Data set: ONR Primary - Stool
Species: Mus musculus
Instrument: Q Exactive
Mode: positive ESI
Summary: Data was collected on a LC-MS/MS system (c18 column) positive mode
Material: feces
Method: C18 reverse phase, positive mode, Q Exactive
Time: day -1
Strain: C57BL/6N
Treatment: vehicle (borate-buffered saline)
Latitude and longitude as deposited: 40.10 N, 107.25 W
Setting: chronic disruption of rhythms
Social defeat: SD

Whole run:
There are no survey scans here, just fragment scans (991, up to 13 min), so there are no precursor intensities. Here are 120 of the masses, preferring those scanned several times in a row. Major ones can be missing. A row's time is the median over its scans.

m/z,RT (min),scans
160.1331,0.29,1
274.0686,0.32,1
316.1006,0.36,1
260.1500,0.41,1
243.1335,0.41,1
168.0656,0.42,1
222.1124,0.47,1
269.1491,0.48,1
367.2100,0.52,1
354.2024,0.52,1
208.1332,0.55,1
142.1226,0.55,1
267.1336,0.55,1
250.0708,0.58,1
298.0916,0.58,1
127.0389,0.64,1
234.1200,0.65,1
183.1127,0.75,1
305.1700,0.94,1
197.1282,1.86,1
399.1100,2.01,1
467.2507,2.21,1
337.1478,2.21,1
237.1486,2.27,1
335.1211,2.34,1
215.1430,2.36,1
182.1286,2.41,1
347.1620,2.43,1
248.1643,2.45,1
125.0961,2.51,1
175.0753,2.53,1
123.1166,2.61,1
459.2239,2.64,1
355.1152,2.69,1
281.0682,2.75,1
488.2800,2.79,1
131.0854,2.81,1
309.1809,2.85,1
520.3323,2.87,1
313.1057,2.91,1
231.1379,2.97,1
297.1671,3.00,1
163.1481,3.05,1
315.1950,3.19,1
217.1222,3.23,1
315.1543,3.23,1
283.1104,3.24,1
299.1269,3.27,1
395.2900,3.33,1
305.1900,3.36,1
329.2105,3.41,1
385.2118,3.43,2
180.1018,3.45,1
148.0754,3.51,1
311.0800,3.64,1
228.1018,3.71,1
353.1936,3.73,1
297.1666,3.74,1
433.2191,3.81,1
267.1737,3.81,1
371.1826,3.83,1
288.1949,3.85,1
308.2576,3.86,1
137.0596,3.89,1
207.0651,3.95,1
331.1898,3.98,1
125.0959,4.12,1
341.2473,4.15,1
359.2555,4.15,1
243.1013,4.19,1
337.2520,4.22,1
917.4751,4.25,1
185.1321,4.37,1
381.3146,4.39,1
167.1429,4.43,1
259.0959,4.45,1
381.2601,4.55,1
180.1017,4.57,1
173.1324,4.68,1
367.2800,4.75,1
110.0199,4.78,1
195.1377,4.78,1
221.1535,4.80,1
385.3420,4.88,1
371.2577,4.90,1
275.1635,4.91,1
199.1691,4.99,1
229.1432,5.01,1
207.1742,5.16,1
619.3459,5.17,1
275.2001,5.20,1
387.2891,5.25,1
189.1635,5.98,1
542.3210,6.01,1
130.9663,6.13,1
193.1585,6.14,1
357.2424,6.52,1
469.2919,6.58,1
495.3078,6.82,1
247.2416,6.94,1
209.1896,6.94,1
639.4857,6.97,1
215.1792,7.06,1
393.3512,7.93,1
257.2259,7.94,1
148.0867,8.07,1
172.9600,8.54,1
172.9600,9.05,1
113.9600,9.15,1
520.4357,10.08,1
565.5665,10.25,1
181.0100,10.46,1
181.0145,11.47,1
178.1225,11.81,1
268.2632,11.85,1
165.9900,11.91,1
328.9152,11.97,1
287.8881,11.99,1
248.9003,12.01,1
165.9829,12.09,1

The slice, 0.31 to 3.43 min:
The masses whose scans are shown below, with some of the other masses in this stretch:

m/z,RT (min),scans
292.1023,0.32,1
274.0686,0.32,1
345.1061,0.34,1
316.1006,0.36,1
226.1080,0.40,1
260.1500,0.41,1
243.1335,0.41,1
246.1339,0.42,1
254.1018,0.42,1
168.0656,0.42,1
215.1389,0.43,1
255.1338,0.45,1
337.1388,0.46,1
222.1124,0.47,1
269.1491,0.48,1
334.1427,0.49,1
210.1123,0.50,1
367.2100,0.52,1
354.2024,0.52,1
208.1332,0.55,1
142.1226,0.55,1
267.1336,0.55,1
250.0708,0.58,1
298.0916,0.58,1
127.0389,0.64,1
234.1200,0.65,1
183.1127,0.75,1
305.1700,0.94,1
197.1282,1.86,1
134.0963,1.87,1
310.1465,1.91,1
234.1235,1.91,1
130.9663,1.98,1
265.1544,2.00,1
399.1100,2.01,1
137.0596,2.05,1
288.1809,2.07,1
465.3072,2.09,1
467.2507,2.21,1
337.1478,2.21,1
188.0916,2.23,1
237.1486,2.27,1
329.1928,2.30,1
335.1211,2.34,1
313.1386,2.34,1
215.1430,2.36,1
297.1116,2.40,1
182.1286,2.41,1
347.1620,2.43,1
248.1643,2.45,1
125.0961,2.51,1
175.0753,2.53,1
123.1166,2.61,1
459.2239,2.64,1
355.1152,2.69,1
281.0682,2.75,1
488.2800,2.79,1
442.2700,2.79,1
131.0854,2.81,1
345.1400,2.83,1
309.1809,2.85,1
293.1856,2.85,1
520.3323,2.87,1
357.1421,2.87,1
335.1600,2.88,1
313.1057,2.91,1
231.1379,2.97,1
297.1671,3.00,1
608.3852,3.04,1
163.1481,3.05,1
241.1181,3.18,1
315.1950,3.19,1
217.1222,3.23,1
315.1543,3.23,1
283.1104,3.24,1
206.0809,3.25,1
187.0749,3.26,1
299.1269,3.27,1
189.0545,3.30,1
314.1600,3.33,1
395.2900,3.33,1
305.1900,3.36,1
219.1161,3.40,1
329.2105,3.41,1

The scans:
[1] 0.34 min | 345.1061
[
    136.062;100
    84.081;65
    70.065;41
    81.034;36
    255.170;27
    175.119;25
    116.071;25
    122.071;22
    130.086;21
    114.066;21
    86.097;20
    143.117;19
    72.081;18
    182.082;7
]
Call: By mass alone: 136.062 C5H6N5+, 130.086 C6H12NO2+, 122.071 C6H8N3+, 116.071 C5H10NO2+, 114.066 C4H8N3O+, 86.097 C5H12N+, 84.081 C5H10N+, 81.034 C5H5O+, 72.081 C4H10N+, 70.065 C4H8N+. Commonly read as 136.062 (protonated adenine), 86.097 (leucine or isoleucine immonium), 84.081 (lysine or pipecolate immonium), though other structures fit.

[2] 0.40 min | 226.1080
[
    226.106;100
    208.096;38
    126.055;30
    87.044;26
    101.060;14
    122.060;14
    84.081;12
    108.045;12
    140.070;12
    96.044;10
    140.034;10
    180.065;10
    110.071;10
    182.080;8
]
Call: The ion is C11H16NO4+.
Peak formulas, by exact mass:
226.106: C11H16NO4+ precursor
208.096: C11H14NO3+ (loss of H2O)
182.080: C9H12NO3+ (loss of C2H4O)
180.065: C9H10NO3+ (loss of C2H6O)
140.070: C7H10NO2+ (loss of C4H6O2)
140.034: C6H6NO3+ (loss of C5H10O)
126.055: C6H8NO2+
122.060: C7H8NO+
108.045: C6H6NO+
101.060: C5H9O2+
96.044: C5H6NO+
87.044: C4H7O2+
84.081: C5H10N+

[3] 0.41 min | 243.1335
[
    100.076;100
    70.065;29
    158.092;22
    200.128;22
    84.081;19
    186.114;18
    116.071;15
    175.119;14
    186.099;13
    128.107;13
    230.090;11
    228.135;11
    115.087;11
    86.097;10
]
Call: Ion C11H19N2O4+, likely [M+H]+ of C11H18N2O4; structure open.
Peak formulas, by exact mass:
200.128: C10H18NO3+ (loss of HNCO)
128.107: C7H14NO+
116.071: C5H10NO2+
115.087: C5H11N2O+
100.076: C5H10NO+
86.097: C5H12N+
84.081: C5H10N+
70.065: C4H8N+

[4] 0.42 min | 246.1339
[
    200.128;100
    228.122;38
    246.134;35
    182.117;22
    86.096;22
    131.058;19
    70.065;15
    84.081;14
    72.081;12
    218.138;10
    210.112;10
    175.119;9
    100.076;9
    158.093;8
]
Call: The ion is C11H20NO5+. Class: Carboxylic acids and derivatives.
Peak formulas, by exact mass:
246.134: C11H20NO5+ precursor
218.138: C10H20NO4+ (loss of CO)
210.112: C11H16NO3+ (loss of 2 H2O)
200.128: C10H18NO3+ (loss of CH2O2)
182.117: C10H16NO2+ (loss of CH2O2 + H2O)
100.076: C5H10NO+
86.096: C5H12N+
84.081: C5H10N+
72.081: C4H10N+
70.065: C4H8N+

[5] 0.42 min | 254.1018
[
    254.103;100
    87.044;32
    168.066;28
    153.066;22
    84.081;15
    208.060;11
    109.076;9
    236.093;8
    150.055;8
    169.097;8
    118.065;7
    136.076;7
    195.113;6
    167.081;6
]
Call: The ion is C12H16NO5+.
Peak formulas, by exact mass:
254.103: C12H16NO5+ precursor
208.060: C10H10NO4+ (loss of C2H6O)
168.066: C8H10NO3+ (loss of C4H6O2)
150.055: C8H8NO2+
136.076: C8H10NO+
118.065: C8H8N+
87.044: C4H7O2+
84.081: C5H10N+

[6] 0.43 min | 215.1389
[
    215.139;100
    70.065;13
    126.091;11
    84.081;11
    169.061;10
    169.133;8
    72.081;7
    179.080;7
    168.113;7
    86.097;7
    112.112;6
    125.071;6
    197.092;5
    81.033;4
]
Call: Ion C10H19N2O3+, likely [M+H]+ of C10H18N2O3; structure open.
Peak formulas, by exact mass:
215.139: C10H19N2O3+ precursor
169.133: C9H17N2O+ (loss of CH2O2)
126.091: C7H12NO+ (loss of C3H7NO2)
125.071: C6H9N2O+ (loss of C4H10O2)
112.112: C7H14N+
86.097: C5H12N+
84.081: C5H10N+
81.033: C5H5O+
72.081: C4H10N+
70.065: C4H8N+
Chance of each structure for C10H18N2O3 [M+H]+:
46% H-Pro-Val-OH, CC(C)C(NC(=O)C1CCCN1)C(=O)O
54% other

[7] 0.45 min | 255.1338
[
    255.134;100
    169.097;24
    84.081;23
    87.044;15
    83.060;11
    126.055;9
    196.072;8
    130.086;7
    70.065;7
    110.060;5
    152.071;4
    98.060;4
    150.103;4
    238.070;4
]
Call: Ion C12H19N2O4+, likely [M+H]+ of C12H18N2O4; structure open.
Peak formulas, by exact mass:
255.134: C12H19N2O4+ precursor
169.097: C8H13N2O2+ (loss of C4H6O2)
152.071: C8H10NO2+
130.086: C6H12NO2+
126.055: C6H8NO2+
110.060: C6H8NO+
98.060: C5H8NO+
87.044: C4H7O2+
84.081: C5H10N+
83.060: C4H7N2+
70.065: C4H8N+
Chance of each structure for C12H18N2O4 [M+H]+:
14% Pyridosine, Cc1cc(=O)c(O)cn1CCCCC(N)C(=O)O
86% other

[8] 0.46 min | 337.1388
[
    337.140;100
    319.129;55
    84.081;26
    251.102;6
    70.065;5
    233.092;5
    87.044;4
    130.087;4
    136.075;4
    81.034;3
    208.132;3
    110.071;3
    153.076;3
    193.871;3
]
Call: Best formula C16H20N2O6 as [M+H]+; not identified further.
Peak formulas, by exact mass:
337.140: C16H21N2O6+ precursor
319.129: C16H19N2O5+ (loss of H2O)
233.092: C12H13N2O3+
208.132: C12H18NO2+
153.076: C5H13O5+
136.075: C8H10NO+
130.087: C6H12NO2+
87.044: C4H7O2+
84.081: C5H10N+
81.034: C5H5O+
70.065: C4H8N+

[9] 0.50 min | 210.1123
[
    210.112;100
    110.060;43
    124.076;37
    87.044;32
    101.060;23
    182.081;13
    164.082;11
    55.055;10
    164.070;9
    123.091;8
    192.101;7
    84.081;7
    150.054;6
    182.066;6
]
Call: The ion is C11H16NO3+.
Peak formulas, by exact mass:
210.112: C11H16NO3+ precursor
192.101: C11H14NO2+ (loss of H2O)
182.081: C9H12NO3+ (loss of C2H4)
164.070: C9H10NO2+ (loss of C2H6O)
150.054: C8H8NO2+ (loss of C3H8O)
124.076: C7H10NO+ (loss of C4H6O2)
110.060: C6H8NO+
101.060: C5H9O2+
87.044: C4H7O2+
84.081: C5H10N+
55.055: C4H7+

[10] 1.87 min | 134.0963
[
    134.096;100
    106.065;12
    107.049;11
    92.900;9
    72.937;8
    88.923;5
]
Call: The ion is C9H12N+. Possibly formed in the source.

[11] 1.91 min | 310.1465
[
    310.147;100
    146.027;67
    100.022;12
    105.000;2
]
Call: Ion formula probably C16H24NO3S+. A better scan would help confirm this.
Peak formulas, by exact mass:
310.147: C16H24NO3S+ precursor
146.027: C5H8NO2S+
100.022: C4H6NS+
Chance of each structure for C16H23NO3S [M+H]+:
16% CCC(C)(C)c1ccc(OCC2NC(C(=O)O)CS2)cc1
5% Cc1ccc(C(C)(C)C)c(OCC2NC(C(=O)O)CS2)c1
79% other

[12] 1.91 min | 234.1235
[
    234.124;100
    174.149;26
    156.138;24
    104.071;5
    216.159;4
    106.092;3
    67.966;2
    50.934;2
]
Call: By mass alone: 174.149 C9H20NO2+, 156.138 C9H18NO+.

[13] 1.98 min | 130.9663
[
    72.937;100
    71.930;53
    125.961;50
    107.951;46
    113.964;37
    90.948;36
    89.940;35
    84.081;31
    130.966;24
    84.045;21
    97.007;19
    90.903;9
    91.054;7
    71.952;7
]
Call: Reads as inorganic or metal-containing ion.

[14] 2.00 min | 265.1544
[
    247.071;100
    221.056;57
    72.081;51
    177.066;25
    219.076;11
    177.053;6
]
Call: The ion is C14H21N2O3+. A better scan would help confirm this. Some main peaks are unassigned, so the spectrum may be mixed.

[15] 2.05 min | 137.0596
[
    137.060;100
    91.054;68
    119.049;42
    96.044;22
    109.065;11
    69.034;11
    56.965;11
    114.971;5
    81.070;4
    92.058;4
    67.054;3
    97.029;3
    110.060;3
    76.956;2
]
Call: [M+H]+ of C8H8O2; best candidate, uncertain: Phenylacetic acid, O=C(O)Cc1ccccc1.
Peak formulas, by exact mass:
137.060: C8H9O2+ precursor
119.049: C8H7O+ (loss of H2O)
109.065: C7H9O+ (loss of CO)
91.054: C7H7+ (loss of CH2O2)
81.070: C6H9+ (loss of C2O2)
69.034: C4H5O+ (loss of C4H4O)
67.054: C5H7+ (loss of C3H2O2)
Chance of each structure for C8H8O2 [M+H]+:
61% Phenylacetic acid, O=C(O)Cc1ccccc1
3% 2'-Hydroxyacetophenone, CC(=O)c1ccccc1O
36% other

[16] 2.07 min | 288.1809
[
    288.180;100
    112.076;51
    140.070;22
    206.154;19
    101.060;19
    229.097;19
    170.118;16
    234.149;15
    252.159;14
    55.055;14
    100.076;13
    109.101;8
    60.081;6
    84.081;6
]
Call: Ion C14H26NO5+, likely [M+H]+ of C14H25NO5; structure open. A better scan would help confirm this.
Peak formulas, by exact mass:
288.180: C14H26NO5+ precursor
252.159: C14H22NO3+ (loss of 2 H2O)
234.149: C14H20NO2+ (loss of 3 H2O)
206.154: C13H20NO+
170.118: C9H16NO2+
140.070: C7H10NO2+
112.076: C6H10NO+
109.101: C8H13+
101.060: C5H9O2+
100.076: C5H10NO+
84.081: C5H10N+
60.081: C3H10N+
55.055: C4H7+

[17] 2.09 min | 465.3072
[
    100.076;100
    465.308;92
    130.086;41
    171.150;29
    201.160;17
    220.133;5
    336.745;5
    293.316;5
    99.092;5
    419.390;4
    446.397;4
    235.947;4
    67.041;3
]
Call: Ion C24H41N4O5+, likely [M+H]+ of C24H40N4O5; structure open. A better scan would help confirm this.
Peak formulas, by exact mass:
465.308: C24H41N4O5+ precursor
220.133: C13H18NO2+
201.160: C10H21N2O2+
171.150: C9H19N2O+
130.086: C6H12NO2+
100.076: C5H10NO+
99.092: C5H11N2+

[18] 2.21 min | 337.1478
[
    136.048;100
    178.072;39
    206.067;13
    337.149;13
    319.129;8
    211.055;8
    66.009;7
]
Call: Ion C13H22N4NaO5+, likely [M+Na]+ of C13H22N4O5; structure open. Another ion of the same compound would help confirm this.
Peak formulas, by exact mass:
337.149: C13H22N4NaO5+ precursor
206.067: C8H11N2NaO3+•
136.048: C4H7N3NaO+

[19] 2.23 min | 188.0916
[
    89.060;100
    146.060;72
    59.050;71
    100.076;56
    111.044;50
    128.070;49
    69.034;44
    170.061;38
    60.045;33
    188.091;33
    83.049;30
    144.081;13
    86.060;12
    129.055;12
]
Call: Ion C8H14NO4+, likely [M+H]+ of C8H13NO4; structure open.
Peak formulas, by exact mass:
188.091: C8H14NO4+ precursor
129.055: C6H9O3+ (loss of C2H5NO)
128.070: C6H10NO2+ (loss of C2H4O2)
111.044: C6H7O2+ (loss of C2H7NO2)
100.076: C5H10NO+ (loss of C3H4O3)
89.060: C4H9O2+ (loss of C4H5NO2)
86.060: C4H8NO+
83.049: C5H7O+
69.034: C4H5O+
60.045: C2H6NO+
59.050: C3H7O+

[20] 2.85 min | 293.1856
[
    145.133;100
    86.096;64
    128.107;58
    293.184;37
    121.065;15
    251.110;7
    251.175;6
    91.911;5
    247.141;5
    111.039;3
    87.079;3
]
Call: Ion C16H25N2O3+, likely [M+H]+ of C16H24N2O3; structure open.
Peak formulas, by exact mass:
293.184: C16H25N2O3+ precursor
251.175: C14H23N2O2+ (loss of C2H2O)
145.133: C7H17N2O+
128.107: C7H14NO+
121.065: C8H9O+
86.096: C5H12N+
Chance of each structure for C16H24N2O3 [M+H]+:
14% CC(=O)NCCCCCNC(=O)CCc1ccccc1O (in silico)
3% CC(=O)NCCCCCNC(=O)CCc1ccc(O)cc1 (in silico)
83% other

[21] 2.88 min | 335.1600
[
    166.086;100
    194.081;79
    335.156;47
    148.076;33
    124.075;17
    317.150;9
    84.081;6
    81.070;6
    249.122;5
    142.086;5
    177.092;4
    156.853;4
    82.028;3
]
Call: The ion is C17H23N2O5+.
Peak formulas, by exact mass:
317.150: C17H21N2O4+ (loss of H2O)
194.081: C10H12NO3+
177.092: C11H13O2+
166.086: C9H12NO2+
148.076: C9H10NO+
142.086: C7H12NO2+
124.075: C7H10NO+
84.081: C5H10N+
81.070: C6H9+

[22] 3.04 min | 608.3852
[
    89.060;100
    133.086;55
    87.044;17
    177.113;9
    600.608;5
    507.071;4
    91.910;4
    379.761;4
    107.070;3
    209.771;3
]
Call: C26H54O14, seen as [M+NH4]+; assigned to HO-PEG13-OH, OCCOCCOCCOCCOCCOCCOCCOCCOCCOCCOCCOCCOCCO.
Peak formulas, by exact mass:
177.113: C8H17O4+ (piece *CCOCCOCCOCCO)
133.086: C6H13O3+ (piece *CCOCCOCCO)
89.060: C4H9O2+ (piece *CCOCCO)
87.044: C4H7O2+
Chance of each structure for C26H54O14 [M+NH4]+:
96% HO-PEG13-OH, OCCOCCOCCOCCOCCOCCOCCOCCOCCOCCOCCOCCOCCO
4% other

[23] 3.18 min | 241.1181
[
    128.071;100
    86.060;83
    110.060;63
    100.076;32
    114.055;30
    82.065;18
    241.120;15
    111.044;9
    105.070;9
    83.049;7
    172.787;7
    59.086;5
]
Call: The ion is C11H17N2O4+.
Peak formulas, by exact mass:
241.120: C11H17N2O4+ precursor
128.071: C6H10NO2+
114.055: C5H8NO2+
111.044: C6H7O2+
110.060: C6H8NO+
105.070: C8H9+
100.076: C5H10NO+
86.060: C4H8NO+
83.049: C5H7O+
82.065: C5H8N+
59.086: C4H11+

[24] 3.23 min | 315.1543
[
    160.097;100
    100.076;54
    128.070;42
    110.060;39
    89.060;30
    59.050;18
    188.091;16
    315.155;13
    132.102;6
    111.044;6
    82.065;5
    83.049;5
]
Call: Precursor ion composition C14H23N2O6+; no structure assigned.
Peak formulas, by exact mass:
315.155: C14H23N2O6+ precursor
188.091: C8H14NO4+
160.097: C7H14NO3+
132.102: C6H14NO2+
128.070: C6H10NO2+
111.044: C6H7O2+
110.060: C6H8NO+
100.076: C5H10NO+
89.060: C4H9O2+
83.049: C5H7O+
82.065: C5H8N+
59.050: C3H7O+

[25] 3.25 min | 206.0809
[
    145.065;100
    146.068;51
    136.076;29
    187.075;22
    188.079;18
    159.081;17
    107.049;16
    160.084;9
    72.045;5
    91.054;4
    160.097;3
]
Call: Ion formula probably C11H12NO3+.
Peak formulas, by exact mass:
145.065: C10H9O+ (loss of CH3NO2)
136.076: C8H10NO+ (loss of C3H2O2)
107.049: C7H7O+ (loss of C4H5NO2)
91.054: C7H7+
72.045: C3H6NO+

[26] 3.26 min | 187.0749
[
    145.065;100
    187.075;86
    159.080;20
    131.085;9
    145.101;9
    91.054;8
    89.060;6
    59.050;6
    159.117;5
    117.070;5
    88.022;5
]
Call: The ion is C12H11O2+.
Peak formulas, by exact mass:
187.075: C12H11O2+ precursor
159.080: C11H11O+ (loss of CO)
145.065: C10H9O+ (loss of C2H2O)
131.085: C10H11+ (loss of C2O2)
117.070: C9H9+ (loss of C3H2O2)
91.054: C7H7+ (loss of C5H4O2)

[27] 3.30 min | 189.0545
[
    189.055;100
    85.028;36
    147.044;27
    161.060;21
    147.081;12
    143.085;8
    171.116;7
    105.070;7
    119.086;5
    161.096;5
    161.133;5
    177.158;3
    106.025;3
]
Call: The ion is C11H9O3+.
Peak formulas, by exact mass:
189.055: C11H9O3+ precursor
161.060: C10H9O2+ (loss of CO)
147.044: C9H7O2+ (loss of C2H2O)
105.070: C8H9+ (loss of C3O3)
85.028: C4H5O2+

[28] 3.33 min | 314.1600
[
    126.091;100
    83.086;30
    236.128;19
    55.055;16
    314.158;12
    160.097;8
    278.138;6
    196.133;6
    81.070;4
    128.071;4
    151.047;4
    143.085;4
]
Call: The ion is C15H24NO6+.
Peak formulas, by exact mass:
314.158: C15H24NO6+ precursor
278.138: C15H20NO4+ (loss of 2 H2O)
236.128: C13H18NO3+ (loss of C2H6O3)
196.133: C11H18NO2+
160.097: C7H14NO3+
128.071: C6H10NO2+
126.091: C7H12NO+
83.086: C6H11+
81.070: C6H9+
55.055: C4H7+

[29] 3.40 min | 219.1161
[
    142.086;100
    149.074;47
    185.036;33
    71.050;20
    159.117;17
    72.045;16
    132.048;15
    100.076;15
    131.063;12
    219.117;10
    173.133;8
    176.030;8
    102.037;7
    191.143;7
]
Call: Ion C9H19N2O2S+, likely [M+H]+ of C9H18N2O2S; structure open. Class: Carboxylic acids and derivatives.
Peak formulas, by exact mass:
219.117: C9H19N2O2S+ precursor
149.074: C5H13N2OS+ (loss of C4H6O)
142.086: C7H12NO2+ (loss of C2H7NS)
132.048: C5H10NOS+ (loss of C4H9NO)
131.063: C5H11N2S+ (loss of C4H8O2)
102.037: C4H8NS+
100.076: C5H10NO+
72.045: C3H6NO+
71.050: C4H7O+
Chance of each structure for C9H18N2O2S [M+H]+:
16% CC(C)C(=O)NCCC(=O)NCCS (in silico)
8% N-[3-oxo-3-(2-sulfanylethylamino)propyl]butanamide, CCCC(=O)NCCC(=O)NCCS
76% other

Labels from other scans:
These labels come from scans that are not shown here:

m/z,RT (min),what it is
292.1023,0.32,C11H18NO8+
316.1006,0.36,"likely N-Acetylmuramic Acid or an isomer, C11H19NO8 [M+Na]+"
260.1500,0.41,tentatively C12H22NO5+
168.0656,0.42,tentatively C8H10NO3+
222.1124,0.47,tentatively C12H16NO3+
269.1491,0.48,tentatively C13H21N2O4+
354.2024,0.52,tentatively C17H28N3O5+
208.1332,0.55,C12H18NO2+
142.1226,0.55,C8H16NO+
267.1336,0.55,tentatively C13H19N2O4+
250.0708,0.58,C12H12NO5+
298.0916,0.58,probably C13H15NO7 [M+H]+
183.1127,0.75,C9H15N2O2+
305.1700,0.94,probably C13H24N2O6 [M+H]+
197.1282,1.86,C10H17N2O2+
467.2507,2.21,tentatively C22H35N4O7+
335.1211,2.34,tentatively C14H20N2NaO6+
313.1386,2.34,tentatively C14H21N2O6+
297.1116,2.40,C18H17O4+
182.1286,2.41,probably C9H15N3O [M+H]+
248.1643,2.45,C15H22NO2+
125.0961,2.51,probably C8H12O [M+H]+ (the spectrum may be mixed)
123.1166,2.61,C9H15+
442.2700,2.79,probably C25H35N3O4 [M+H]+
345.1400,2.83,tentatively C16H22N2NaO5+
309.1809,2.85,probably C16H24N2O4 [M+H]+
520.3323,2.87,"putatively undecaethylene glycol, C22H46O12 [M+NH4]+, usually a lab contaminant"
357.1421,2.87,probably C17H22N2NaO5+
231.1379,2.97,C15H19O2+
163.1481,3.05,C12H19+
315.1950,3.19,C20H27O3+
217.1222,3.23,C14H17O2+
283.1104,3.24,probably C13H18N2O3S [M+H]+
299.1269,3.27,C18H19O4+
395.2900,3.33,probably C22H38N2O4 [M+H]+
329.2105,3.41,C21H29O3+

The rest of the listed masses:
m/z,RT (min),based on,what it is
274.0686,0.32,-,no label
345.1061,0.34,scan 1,no label
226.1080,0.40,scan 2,C11H16NO4+
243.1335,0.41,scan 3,probably C11H18N2O4 [M+H]+
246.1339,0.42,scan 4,C11H20NO5+
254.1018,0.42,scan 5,C12H16NO5+
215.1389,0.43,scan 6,probably C10H18N2O3 [M+H]+
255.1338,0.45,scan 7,probably C12H18N2O4 [M+H]+
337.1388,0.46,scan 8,probably C16H20N2O6 [M+H]+
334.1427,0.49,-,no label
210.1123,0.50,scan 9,C11H16NO3+
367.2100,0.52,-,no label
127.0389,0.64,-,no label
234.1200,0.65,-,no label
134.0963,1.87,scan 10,probably C9H12N+
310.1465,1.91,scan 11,tentatively C16H24NO3S+
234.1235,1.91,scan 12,no label
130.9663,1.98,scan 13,probably an inorganic or metal-containing ion
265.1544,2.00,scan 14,probably C14H21N2O3+ (the spectrum may be mixed)
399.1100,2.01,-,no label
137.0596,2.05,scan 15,"tentatively Phenylacetic acid, C8H8O2 [M+H]+"
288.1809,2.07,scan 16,probably C14H25NO5 [M+H]+
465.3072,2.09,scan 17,probably C24H40N4O5 [M+H]+
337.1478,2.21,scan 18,probably C13H22N4O5 [M+Na]+
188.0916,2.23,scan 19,probably C8H13NO4 [M+H]+
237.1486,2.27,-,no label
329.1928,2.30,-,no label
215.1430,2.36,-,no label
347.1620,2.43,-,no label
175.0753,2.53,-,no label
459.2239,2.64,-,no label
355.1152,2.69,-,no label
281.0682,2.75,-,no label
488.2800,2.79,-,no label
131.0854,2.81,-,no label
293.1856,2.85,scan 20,probably C16H24N2O3 [M+H]+
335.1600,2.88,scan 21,C17H23N2O5+
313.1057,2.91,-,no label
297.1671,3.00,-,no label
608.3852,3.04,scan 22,"HO-PEG13-OH, C26H54O14 [M+NH4]+, usually a lab contaminant"
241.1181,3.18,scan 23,C11H17N2O4+
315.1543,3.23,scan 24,C14H23N2O6+
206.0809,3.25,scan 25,tentatively C11H12NO3+
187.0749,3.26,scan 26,C12H11O2+
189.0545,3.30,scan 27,C11H9O3+
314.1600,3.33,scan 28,C15H24NO6+
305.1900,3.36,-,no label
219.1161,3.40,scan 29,probably C9H18N2O2S [M+H]+